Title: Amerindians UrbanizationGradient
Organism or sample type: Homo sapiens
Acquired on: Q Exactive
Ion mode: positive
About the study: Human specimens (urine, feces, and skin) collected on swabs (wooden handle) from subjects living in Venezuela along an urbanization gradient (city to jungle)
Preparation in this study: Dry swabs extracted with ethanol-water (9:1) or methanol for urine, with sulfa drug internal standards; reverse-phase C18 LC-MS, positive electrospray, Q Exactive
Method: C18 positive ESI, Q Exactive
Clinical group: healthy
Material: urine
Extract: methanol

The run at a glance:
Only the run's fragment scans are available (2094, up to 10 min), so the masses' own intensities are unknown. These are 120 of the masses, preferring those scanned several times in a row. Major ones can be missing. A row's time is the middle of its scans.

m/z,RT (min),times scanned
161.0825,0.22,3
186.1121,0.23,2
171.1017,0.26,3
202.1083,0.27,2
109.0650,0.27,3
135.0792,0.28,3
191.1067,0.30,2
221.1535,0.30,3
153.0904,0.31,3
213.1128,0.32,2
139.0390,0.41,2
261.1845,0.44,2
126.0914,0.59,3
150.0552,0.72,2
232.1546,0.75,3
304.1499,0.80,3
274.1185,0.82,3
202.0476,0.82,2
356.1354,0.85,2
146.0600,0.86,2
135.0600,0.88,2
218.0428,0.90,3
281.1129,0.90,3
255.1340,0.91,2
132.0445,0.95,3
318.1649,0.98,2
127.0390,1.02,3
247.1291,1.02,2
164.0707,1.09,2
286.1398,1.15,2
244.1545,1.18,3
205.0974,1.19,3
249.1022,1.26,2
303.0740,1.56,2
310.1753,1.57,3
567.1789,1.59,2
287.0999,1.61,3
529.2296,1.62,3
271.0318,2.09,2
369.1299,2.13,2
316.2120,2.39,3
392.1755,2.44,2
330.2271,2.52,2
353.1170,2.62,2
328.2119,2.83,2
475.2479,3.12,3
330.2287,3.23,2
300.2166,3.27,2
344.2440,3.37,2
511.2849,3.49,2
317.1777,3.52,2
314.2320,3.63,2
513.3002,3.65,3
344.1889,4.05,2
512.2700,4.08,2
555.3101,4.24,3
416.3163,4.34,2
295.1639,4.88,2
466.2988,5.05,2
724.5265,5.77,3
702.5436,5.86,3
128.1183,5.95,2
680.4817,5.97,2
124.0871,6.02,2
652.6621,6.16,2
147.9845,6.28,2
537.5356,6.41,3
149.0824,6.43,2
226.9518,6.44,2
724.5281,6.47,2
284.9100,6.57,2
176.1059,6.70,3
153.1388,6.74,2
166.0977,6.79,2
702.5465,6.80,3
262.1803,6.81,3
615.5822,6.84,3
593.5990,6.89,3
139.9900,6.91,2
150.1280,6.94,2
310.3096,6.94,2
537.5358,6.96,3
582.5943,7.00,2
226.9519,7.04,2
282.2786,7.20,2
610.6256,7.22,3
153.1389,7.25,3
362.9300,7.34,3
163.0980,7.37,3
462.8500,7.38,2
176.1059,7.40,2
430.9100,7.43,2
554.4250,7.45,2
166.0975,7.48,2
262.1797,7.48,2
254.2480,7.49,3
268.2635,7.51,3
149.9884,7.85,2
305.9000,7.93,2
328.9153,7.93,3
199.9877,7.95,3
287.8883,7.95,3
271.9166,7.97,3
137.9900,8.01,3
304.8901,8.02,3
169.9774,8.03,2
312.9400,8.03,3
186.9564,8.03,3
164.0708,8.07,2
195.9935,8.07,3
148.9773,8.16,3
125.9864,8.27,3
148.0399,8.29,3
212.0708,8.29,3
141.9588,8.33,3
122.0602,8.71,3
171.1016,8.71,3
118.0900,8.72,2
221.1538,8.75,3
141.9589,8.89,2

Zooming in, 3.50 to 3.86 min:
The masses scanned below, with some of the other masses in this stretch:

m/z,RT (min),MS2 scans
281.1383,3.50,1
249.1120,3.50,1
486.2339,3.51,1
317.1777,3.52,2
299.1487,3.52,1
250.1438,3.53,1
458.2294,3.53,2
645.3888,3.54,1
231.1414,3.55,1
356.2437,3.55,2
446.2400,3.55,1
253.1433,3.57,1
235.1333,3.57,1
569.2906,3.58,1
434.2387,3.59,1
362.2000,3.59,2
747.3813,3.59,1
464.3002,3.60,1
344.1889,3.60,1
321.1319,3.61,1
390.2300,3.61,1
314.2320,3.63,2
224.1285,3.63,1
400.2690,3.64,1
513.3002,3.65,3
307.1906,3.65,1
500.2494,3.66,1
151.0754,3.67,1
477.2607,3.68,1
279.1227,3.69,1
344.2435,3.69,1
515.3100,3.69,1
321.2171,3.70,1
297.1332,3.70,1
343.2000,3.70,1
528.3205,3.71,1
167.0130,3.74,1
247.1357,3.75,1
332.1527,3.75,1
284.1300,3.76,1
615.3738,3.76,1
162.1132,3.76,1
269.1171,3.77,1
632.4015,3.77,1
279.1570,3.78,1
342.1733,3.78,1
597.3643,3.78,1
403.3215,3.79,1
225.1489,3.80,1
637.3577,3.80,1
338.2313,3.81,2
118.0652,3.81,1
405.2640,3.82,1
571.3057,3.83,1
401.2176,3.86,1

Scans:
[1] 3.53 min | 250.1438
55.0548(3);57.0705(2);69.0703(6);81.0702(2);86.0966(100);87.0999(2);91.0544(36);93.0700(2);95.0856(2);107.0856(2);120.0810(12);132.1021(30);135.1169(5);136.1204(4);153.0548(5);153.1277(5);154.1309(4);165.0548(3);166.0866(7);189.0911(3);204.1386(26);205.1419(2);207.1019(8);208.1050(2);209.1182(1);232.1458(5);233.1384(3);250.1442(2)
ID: Ion formula C14H20NO3+; adduct and structure open. Likely class: Carboxylic acids and derivatives.
Assigned peaks:
- 69.0703: C5H9+
- 86.0966: C5H12N+
- 91.0544: C7H7+
- 120.0810: C8H10N+
- 132.1021: C6H14NO2+
- 135.1169: C10H15+
- 153.0548: C8H9O3+ (C6H11N lost)
- 153.1277: C10H17O+ (C4H3NO2 lost)
- 166.0866: C9H12NO2+ (C5H8O lost)
- 204.1386: C13H18NO+ (CH2O2 lost)
- 207.1019: C12H15O3+ (C2H5N lost)
- 250.1442: precursor

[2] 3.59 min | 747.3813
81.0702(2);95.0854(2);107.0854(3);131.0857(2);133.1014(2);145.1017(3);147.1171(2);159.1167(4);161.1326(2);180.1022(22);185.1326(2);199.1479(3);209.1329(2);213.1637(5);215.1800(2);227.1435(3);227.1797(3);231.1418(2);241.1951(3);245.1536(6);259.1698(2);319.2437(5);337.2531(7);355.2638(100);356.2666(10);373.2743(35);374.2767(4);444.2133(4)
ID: Likely formula C36H58O16 ([M+H]+, ion C36H59O16+). Likely class: Steroids and steroid derivatives.
Assigned peaks:
- 213.1637: C16H21+
- 245.1536: C16H21O2+
- 319.2437: C24H31+
- 337.2531: C24H33O+
- 355.2638: C24H35O2+
- 373.2743: C24H37O3+
Candidates for C36H58O16 [M+H]+, with the chance of each:
- 0.09 CC(CCC(=O)O)C1CCC2C3C(O)CC4CC(OC5OC(C(=O)O)C(OC6OC(CO)C(O)C(O)C6O)C(O)C5O)CCC4(C)C3CC(O)C12C (in silico)
- 0.07 CC(CCC(=O)O)C1CCC2C3C(O)CC4CC(OC5OC(C(=O)O)C(O)C(OC6OC(CO)C(O)C(O)C6O)C5O)CCC4(C)C3CC(O)C12C (in silico)
- 0.84 not listed

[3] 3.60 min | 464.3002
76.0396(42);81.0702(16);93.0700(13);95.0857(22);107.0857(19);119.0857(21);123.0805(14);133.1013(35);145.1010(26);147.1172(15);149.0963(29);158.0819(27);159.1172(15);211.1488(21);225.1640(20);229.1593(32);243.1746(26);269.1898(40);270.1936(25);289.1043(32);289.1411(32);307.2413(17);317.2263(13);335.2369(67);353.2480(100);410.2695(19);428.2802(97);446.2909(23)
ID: Level 3: related to the [M+H-H2O]+ ion of glycocholic acid, CC(CCC(O)=NCC(=O)O)C1CCC2C3C(O)CC4CC(O)CCC4(C)C3CC(O)C12C, with +O (+15.9949 Da). Ion formula C26H42NO6+. The formula is firmer than the structure.
Assigned peaks:
- 76.0396: C2H6NO2+
- 81.0702: C6H9+
- 93.0700: C7H9+
- 95.0857: C7H11+
- 107.0857: C8H11+
- 119.0857: C9H11+
- 123.0805: C8H11O+
- 133.1013: C10H13+
- 145.1010: C11H13+
- 147.1172: C11H15+
- 149.0963: C10H13O+
- 158.0819: C7H12NO3+
- 159.1172: C12H15+
- 211.1488: C16H19+
- 225.1640: C17H21+
- 229.1593: C16H21O+
- 243.1746: C17H23O+
- 335.2369: C24H31O+
- 353.2480: C24H33O2+
- 428.2802: C26H38NO4+ (2 H2O lost)
- 446.2909: C26H40NO5+ (H2O lost)

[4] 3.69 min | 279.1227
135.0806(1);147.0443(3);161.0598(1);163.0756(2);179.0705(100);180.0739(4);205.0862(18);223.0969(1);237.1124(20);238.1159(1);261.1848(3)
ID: Likely formula C15H18O5 ([M+H]+, ion C15H19O5+). Likely class: Benzene and substituted derivatives. A better scan would help confirm this.
Assigned peaks:
- 179.0705: C10H11O3+
- 205.0862: C12H13O3+ (C3H6O2 lost)
- 237.1124: C13H17O4+ (C2H2O lost)

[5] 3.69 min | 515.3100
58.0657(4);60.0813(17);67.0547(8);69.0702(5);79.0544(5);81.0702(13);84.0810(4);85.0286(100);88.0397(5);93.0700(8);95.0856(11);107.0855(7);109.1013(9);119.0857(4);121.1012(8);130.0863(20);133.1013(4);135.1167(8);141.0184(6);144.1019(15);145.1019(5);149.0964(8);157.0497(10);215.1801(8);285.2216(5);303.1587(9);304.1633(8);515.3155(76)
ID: By mass alone: 149.0964 C10H13O+, 144.1019 C7H14NO2+, 135.1167 C10H15+, 130.0863 C6H12NO2+, 121.1012 C9H13+, 109.1013 C8H13+, 107.0855 C8H11+, 95.0856 C7H11+, 93.0700 C7H9+, 88.0397 C3H6NO2+, 85.0286 C4H5O2+, 81.0702 C6H9+, 69.0702 C5H9+, 67.0547 C5H7+, 60.0813 C3H10N+.

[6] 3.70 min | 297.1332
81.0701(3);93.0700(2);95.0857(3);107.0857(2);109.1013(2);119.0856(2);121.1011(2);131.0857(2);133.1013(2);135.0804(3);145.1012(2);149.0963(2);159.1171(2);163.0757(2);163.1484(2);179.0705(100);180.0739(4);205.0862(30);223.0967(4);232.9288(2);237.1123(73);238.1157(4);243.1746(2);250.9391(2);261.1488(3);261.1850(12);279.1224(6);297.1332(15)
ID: Likely formula C15H20O6 ([M+H]+, ion C15H21O6+).
Assigned peaks:
- 179.0705: C10H11O3+
- 205.0862: C12H13O3+ (C3H8O3 lost)
- 237.1123: C13H17O4+ (C2H4O2 lost)
- 279.1224: C15H19O5+ (H2O lost)
- 297.1332: precursor

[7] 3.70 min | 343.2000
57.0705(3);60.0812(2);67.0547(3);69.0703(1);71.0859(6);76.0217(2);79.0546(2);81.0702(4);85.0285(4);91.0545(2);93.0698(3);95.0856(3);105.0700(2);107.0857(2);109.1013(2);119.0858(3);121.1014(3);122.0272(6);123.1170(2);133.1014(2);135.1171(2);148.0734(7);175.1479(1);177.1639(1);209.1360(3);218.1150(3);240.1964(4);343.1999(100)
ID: Ion formula probably C18H28N2NaO3+. This ion alone may not settle the call.
Assigned peaks:
- 57.0705: C4H9+
- 60.0812: C3H10N+
- 67.0547: C5H7+
- 69.0703: C5H9+
- 71.0859: C5H11+
- 79.0546: C6H7+
- 81.0702: C6H9+
- 85.0285: C4H5O2+
- 91.0545: C7H7+
- 93.0698: C7H9+
- 95.0856: C7H11+
- 105.0700: C8H9+
- 107.0857: C8H11+
- 109.1013: C8H13+
- 119.0858: C9H11+
- 121.1014: C9H13+
- 123.1170: C9H15+
- 133.1014: C10H13+
- 135.1171: C10H15+
- 148.0734: C7H11NNaO+
- 175.1479: C13H19+
- 177.1639: C13H21+
- 218.1150: C11H17NNaO2+
- 240.1964: C14H26NO2+
- 343.1999: precursor

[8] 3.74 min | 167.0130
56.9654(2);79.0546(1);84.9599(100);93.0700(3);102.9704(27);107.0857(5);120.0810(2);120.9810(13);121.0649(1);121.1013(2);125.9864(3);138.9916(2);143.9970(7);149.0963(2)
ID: Likely inorganic or metal-containing ion.

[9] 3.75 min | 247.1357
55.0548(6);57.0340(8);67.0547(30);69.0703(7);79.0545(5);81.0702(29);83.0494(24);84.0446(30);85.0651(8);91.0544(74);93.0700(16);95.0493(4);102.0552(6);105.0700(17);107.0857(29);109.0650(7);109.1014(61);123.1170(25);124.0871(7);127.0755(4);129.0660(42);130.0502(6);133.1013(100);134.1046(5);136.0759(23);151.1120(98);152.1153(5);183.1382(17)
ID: By mass alone: 124.0871 C6H10N3+, 123.1170 C9H15+, 109.1014 C8H13+, 85.0651 C5H9O+, 83.0494 C5H7O+, 81.0702 C6H9+, 69.0703 C5H9+, 67.0547 C5H7+, 57.0340 C3H5O+, 55.0548 C4H7+.

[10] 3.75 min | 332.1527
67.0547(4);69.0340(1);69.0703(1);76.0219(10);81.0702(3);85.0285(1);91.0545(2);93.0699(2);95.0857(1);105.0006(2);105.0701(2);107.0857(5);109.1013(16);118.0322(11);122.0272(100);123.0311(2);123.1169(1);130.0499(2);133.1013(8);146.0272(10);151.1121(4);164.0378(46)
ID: Likely formula C15H25NO5S ([M+H]+, ion C15H26NO5S+). Likely class: Carboxylic acids and derivatives.
Assigned peaks:
- 76.0219: C2H6NS+
- 107.0857: C8H11+
- 109.1013: C8H13+
- 118.0322: C4H8NOS+
- 122.0272: C3H8NO2S+
- 133.1013: C10H13+
- 146.0272: C5H8NO2S+
- 164.0378: C5H10NO3S+

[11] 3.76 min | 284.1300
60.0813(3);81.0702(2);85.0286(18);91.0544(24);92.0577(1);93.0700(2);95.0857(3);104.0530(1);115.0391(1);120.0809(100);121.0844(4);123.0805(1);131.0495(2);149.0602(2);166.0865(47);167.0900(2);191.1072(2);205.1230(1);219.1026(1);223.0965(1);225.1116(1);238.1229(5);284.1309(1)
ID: [M+H]+ of C17H17NO3: O=C(Cc1ccccc1)NC(Cc1ccccc1)C(=O)O. Likely class: Carboxylic acids and derivatives.
Assigned peaks:
- 85.0286: C4H5O2+
- 91.0544: C7H7+ benzyl/tropylium
- 120.0809: C8H10N+ phenylalanine immonium
- 166.0865: C9H12NO2+
- 238.1229: C16H16NO+ (CH2O2 lost)
- 284.1309: precursor
Candidates for C17H17NO3 [M+H]+, with the chance of each:
- 0.92 O=C(Cc1ccccc1)NC(Cc1ccccc1)C(=O)O
- 0.08 not listed

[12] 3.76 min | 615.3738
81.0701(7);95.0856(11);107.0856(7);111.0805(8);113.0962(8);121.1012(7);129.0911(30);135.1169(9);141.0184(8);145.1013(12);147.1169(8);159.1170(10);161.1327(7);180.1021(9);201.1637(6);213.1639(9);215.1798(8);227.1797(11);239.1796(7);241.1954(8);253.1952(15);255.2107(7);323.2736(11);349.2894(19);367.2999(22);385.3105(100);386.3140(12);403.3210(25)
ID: Likely formula C32H54O11 ([M+H]+, ion C32H55O11+).
Assigned peaks:
- 81.0701: C6H9+
- 95.0856: C7H11+
- 107.0856: C8H11+
- 111.0805: C7H11O+
- 113.0962: C7H13O+
- 121.1012: C9H13+
- 129.0911: C7H13O2+
- 135.1169: C10H15+
- 141.0184: C6H5O4+
- 145.1013: C11H13+
- 147.1169: C11H15+
- 159.1170: C12H15+
- 161.1327: C12H17+
- 201.1637: C15H21+
- 213.1639: C16H21+
- 215.1798: C16H23+
- 227.1797: C17H23+
- 239.1796: C18H23+
- 241.1954: C18H25+
- 253.1952: C19H25+
- 255.2107: C19H27+
- 323.2736: C24H35+
- 385.3105: C26H41O2+
- 403.3210: C26H43O3+

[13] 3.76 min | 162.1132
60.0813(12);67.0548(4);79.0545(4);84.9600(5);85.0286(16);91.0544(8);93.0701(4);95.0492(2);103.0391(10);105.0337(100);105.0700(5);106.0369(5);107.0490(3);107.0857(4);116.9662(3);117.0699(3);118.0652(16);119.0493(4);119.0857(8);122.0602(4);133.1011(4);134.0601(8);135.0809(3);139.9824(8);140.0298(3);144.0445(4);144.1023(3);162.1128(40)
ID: Ion formula C7H16NO3+; adduct and structure open. Much of the strong signal is not assigned to this ion.

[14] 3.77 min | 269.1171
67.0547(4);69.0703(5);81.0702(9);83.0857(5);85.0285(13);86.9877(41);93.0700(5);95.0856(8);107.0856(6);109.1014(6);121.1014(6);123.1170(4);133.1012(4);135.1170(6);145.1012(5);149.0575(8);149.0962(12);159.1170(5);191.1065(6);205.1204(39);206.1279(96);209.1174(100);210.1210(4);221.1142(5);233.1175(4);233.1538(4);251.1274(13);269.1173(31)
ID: Ion formula C17H17O3+; adduct and structure open. A better scan would help confirm this.

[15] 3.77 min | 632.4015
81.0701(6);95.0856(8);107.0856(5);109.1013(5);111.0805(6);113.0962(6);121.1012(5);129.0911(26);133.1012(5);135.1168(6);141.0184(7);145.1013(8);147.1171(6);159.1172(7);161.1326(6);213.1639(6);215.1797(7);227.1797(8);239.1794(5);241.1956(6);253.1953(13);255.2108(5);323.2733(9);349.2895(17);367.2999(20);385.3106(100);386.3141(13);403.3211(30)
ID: Appears at about the same time as scan 12, and together they fit one molecule, C32H54O11, as [M+H]+ there and [M+NH4]+ here. The ion is then C32H58NO11+.

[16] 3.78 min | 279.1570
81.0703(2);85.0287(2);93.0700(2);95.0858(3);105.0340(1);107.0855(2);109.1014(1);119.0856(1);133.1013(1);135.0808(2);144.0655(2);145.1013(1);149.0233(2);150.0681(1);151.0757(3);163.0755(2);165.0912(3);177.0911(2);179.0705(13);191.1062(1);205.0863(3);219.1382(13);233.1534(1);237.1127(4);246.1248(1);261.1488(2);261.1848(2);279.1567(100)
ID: Likely formula C14H24O4 ([M+Na]+, ion C14H24NaO4+).
Assigned peaks:
- 81.0703: C6H9+
- 85.0287: C4H5O2+
- 93.0700: C7H9+
- 95.0858: C7H11+
- 105.0340: C7H5O+
- 107.0855: C8H11+
- 109.1014: C8H13+
- 119.0856: C9H11+
- 133.1013: C10H13+
- 135.0808: C9H11O+
- 145.1013: C11H13+
- 151.0757: C9H11O2+
- 165.0912: C10H13O2+
- 177.0911: C11H13O2+
- 191.1062: C12H15O2+
- 219.1382: C14H19O2+
- 279.1567: precursor

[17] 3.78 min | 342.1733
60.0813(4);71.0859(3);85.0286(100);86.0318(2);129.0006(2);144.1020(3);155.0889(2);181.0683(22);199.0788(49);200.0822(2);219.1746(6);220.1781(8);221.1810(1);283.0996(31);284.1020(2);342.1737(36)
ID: Ion formula probably C17H28NO4S+. This ion alone may not settle the call.
Assigned peaks:
- 60.0813: C3H10N+
- 85.0286: C4H5O2+
- 181.0683: C10H13OS+
- 199.0788: C10H15O2S+
- 219.1746: C15H23O+
- 283.0996: C14H19O4S+ (C3H9N lost)
- 342.1737: precursor

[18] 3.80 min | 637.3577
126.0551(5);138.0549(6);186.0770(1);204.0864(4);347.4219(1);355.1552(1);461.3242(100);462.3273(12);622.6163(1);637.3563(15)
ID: Comes out with scan 12, and the two masses fit one molecule, C32H54O11, as [M+H]+ there and [M+Na]+ here. The ion is then C32H54NaO11+.
Assigned peaks:
- 461.3242: C26H46NaO5+
- 637.3563: precursor

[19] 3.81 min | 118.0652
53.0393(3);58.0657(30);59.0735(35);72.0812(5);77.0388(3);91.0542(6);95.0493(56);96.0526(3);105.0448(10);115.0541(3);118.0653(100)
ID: Ion formula C8H8N+; adduct and structure open.

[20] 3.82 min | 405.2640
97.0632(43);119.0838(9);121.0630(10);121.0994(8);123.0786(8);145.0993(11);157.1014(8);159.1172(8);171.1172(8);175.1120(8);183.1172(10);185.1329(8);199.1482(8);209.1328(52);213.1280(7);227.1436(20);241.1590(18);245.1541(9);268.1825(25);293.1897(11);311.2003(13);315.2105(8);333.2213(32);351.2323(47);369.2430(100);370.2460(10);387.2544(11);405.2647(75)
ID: Tentatively 7alpha,12alpha-dihydroxy-3-oxochol-4-en-24-oate, CC(CCC(=O)O)C1CCC2C3C(O)CC4=CC(=O)CCC4(C)C3CC(O)C12C or a related isomer (C24H36O5, [M+H]+). Likely class: Steroids and steroid derivatives.
Assigned peaks:
- 157.1014: C12H13+
- 159.1172: C12H15+
- 171.1172: C13H15+
- 175.1120: C12H15O+
- 183.1172: C14H15+
- 185.1329: C14H17+
- 199.1482: C15H19+
- 209.1328: C16H17+
- 213.1280: C15H17O+
- 227.1436: C16H19O+
- 241.1590: C17H21O+
- 245.1541: C16H21O2+
- 268.1825: C19H24O+•
- 293.1897: C21H25O+
- 311.2003: C21H27O2+
- 315.2105: C24H27+
- 333.2213: C24H29O+
- 351.2323: C24H31O2+ (3 H2O lost)
- 369.2430: C24H33O3+ (2 H2O lost)
- 387.2544: C24H35O4+ (H2O lost)
- 405.2647: precursor
Candidates for C24H36O5 [M+H]+, with the chance of each:
- 0.36 7alpha,12alpha-dihydroxy-3-oxochol-4-en-24-oate, CC(CCC(=O)O)C1CCC2C3C(O)CC4=CC(=O)CCC4(C)C3CC(O)C12C
- 0.12 3alpha,12alpha-Dihydroxy-6-oxo-5beta-chol-7-en-24-oic Acid, CC(CCC(=O)O)C1CCC2C3=CC(=O)C4CC(O)CCC4(C)C3CC(O)C21C
- 0.52 not listed

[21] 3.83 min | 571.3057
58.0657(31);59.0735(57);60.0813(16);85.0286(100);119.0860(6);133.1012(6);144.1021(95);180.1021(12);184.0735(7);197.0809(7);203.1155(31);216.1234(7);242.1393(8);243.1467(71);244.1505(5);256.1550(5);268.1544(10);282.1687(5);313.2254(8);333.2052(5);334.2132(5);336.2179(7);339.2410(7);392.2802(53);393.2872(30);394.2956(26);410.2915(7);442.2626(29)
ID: Ion formula probably C28H47N2O8S+.
Assigned peaks:
- 58.0657: C3H8N+
- 60.0813: C3H10N+
- 85.0286: C4H5O2+
- 119.0860: C9H11+
- 133.1012: C10H13+
- 144.1021: C7H14NO2+
- 180.1021: C10H14NO2+
- 197.0809: C10H13O4+
- 216.1234: C10H18NO4+
- 242.1393: C12H20NO4+
- 256.1550: C13H22NO4+
- 268.1544: C14H22NO4+
- 333.2052: C20H29O4+
- 336.2179: C19H30NO4+
- 392.2802: C23H38NO4+
- 393.2872: C23H39NO4+•
- 394.2956: C23H40NO4+
- 410.2915: C23H40NO5+
- 442.2626: C23H40NO5S+

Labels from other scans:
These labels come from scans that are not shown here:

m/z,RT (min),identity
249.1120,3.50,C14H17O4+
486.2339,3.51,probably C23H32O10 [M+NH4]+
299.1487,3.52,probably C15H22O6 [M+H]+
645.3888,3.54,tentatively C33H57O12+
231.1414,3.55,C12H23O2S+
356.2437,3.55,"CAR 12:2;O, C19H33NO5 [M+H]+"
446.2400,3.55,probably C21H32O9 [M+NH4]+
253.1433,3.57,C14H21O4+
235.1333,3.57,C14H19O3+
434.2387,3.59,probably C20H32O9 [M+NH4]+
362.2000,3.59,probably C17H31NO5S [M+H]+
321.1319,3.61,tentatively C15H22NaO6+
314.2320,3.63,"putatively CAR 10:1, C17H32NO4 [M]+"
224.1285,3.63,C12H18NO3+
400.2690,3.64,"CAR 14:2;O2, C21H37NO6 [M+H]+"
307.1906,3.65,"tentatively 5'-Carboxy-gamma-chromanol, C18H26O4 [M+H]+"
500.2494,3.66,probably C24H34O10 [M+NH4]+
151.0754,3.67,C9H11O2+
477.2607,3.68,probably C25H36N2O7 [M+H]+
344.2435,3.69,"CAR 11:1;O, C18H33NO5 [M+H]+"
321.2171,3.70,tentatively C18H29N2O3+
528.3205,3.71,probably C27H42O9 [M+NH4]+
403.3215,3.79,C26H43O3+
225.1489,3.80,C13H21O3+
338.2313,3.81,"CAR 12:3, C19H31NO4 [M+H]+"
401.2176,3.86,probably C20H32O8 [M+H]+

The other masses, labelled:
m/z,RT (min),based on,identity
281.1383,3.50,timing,probably [M+H-H2O]+ of the molecule that gives 299.1487 (C15H22O6)
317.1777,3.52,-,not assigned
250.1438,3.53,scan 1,C14H20NO3+
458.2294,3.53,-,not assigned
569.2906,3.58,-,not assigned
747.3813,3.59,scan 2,probably C36H58O16 [M+H]+
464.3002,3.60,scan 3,C26H42NO6+
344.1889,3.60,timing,probably [M+H-H2O]+ of the molecule that gives 362.2000 (C17H31NO5S)
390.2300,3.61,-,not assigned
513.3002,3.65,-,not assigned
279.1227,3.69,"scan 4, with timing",probably [M+H-H2O]+ of the molecule that gives 297.1332 (C15H20O6)
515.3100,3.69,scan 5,not assigned
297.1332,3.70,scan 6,probably C15H20O6 [M+H]+
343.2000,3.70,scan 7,tentatively C18H28N2NaO3+
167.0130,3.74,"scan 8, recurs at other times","probably an inorganic or metal-containing ion (perhaps background, or a peak's tail)"
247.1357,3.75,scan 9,not assigned
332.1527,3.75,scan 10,probably C15H25NO5S [M+H]+
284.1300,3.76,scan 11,"O=C(Cc1ccccc1)NC(Cc1ccccc1)C(=O)O, C17H17NO3 [M+H]+"
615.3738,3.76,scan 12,probably C32H54O11 [M+H]+
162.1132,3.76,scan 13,probably C7H16NO3+ (the spectrum may be mixed)
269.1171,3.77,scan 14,probably C17H17O3+
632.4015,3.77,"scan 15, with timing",probably [M+NH4]+ of the molecule that gives 615.3738 (C32H54O11)
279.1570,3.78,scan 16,probably C14H24O4 [M+Na]+
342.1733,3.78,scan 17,tentatively C17H28NO4S+
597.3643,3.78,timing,probably [M+H-H2O]+ of the molecule that gives 615.3738 (C32H54O11)
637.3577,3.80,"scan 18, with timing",probably [M+Na]+ of the molecule that gives 615.3738 (C32H54O11)
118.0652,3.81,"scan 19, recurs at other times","probably C8H8N+ (perhaps background, or a peak's tail)"
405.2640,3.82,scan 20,"tentatively 7alpha,12alpha-dihydroxy-3-oxochol-4-en-24-oate or an isomer, C24H36O5 [M+H]+"
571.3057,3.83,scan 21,tentatively C28H47N2O8S+

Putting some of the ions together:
- At 3.52 min, 2 masses probably come from one molecule, C15H22O6: 299.1487 [M+H]+ and 281.1383 [M+H-H2O]+.
- At 3.59 min, 2 masses probably come from one molecule, C17H31NO5S: 362.2000 [M+H]+ and 344.1889 [M+H-H2O]+.
- At 3.70 min, 2 masses probably come from one molecule, C15H20O6: 297.1332 [M+H]+ and 279.1227 [M+H-H2O]+.
- At 3.76 min, 4 masses probably come from one molecule, C32H54O11: 615.3738 [M+H]+, 637.3577 [M+Na]+, 632.4015 [M+NH4]+ and 597.3643 [M+H-H2O]+.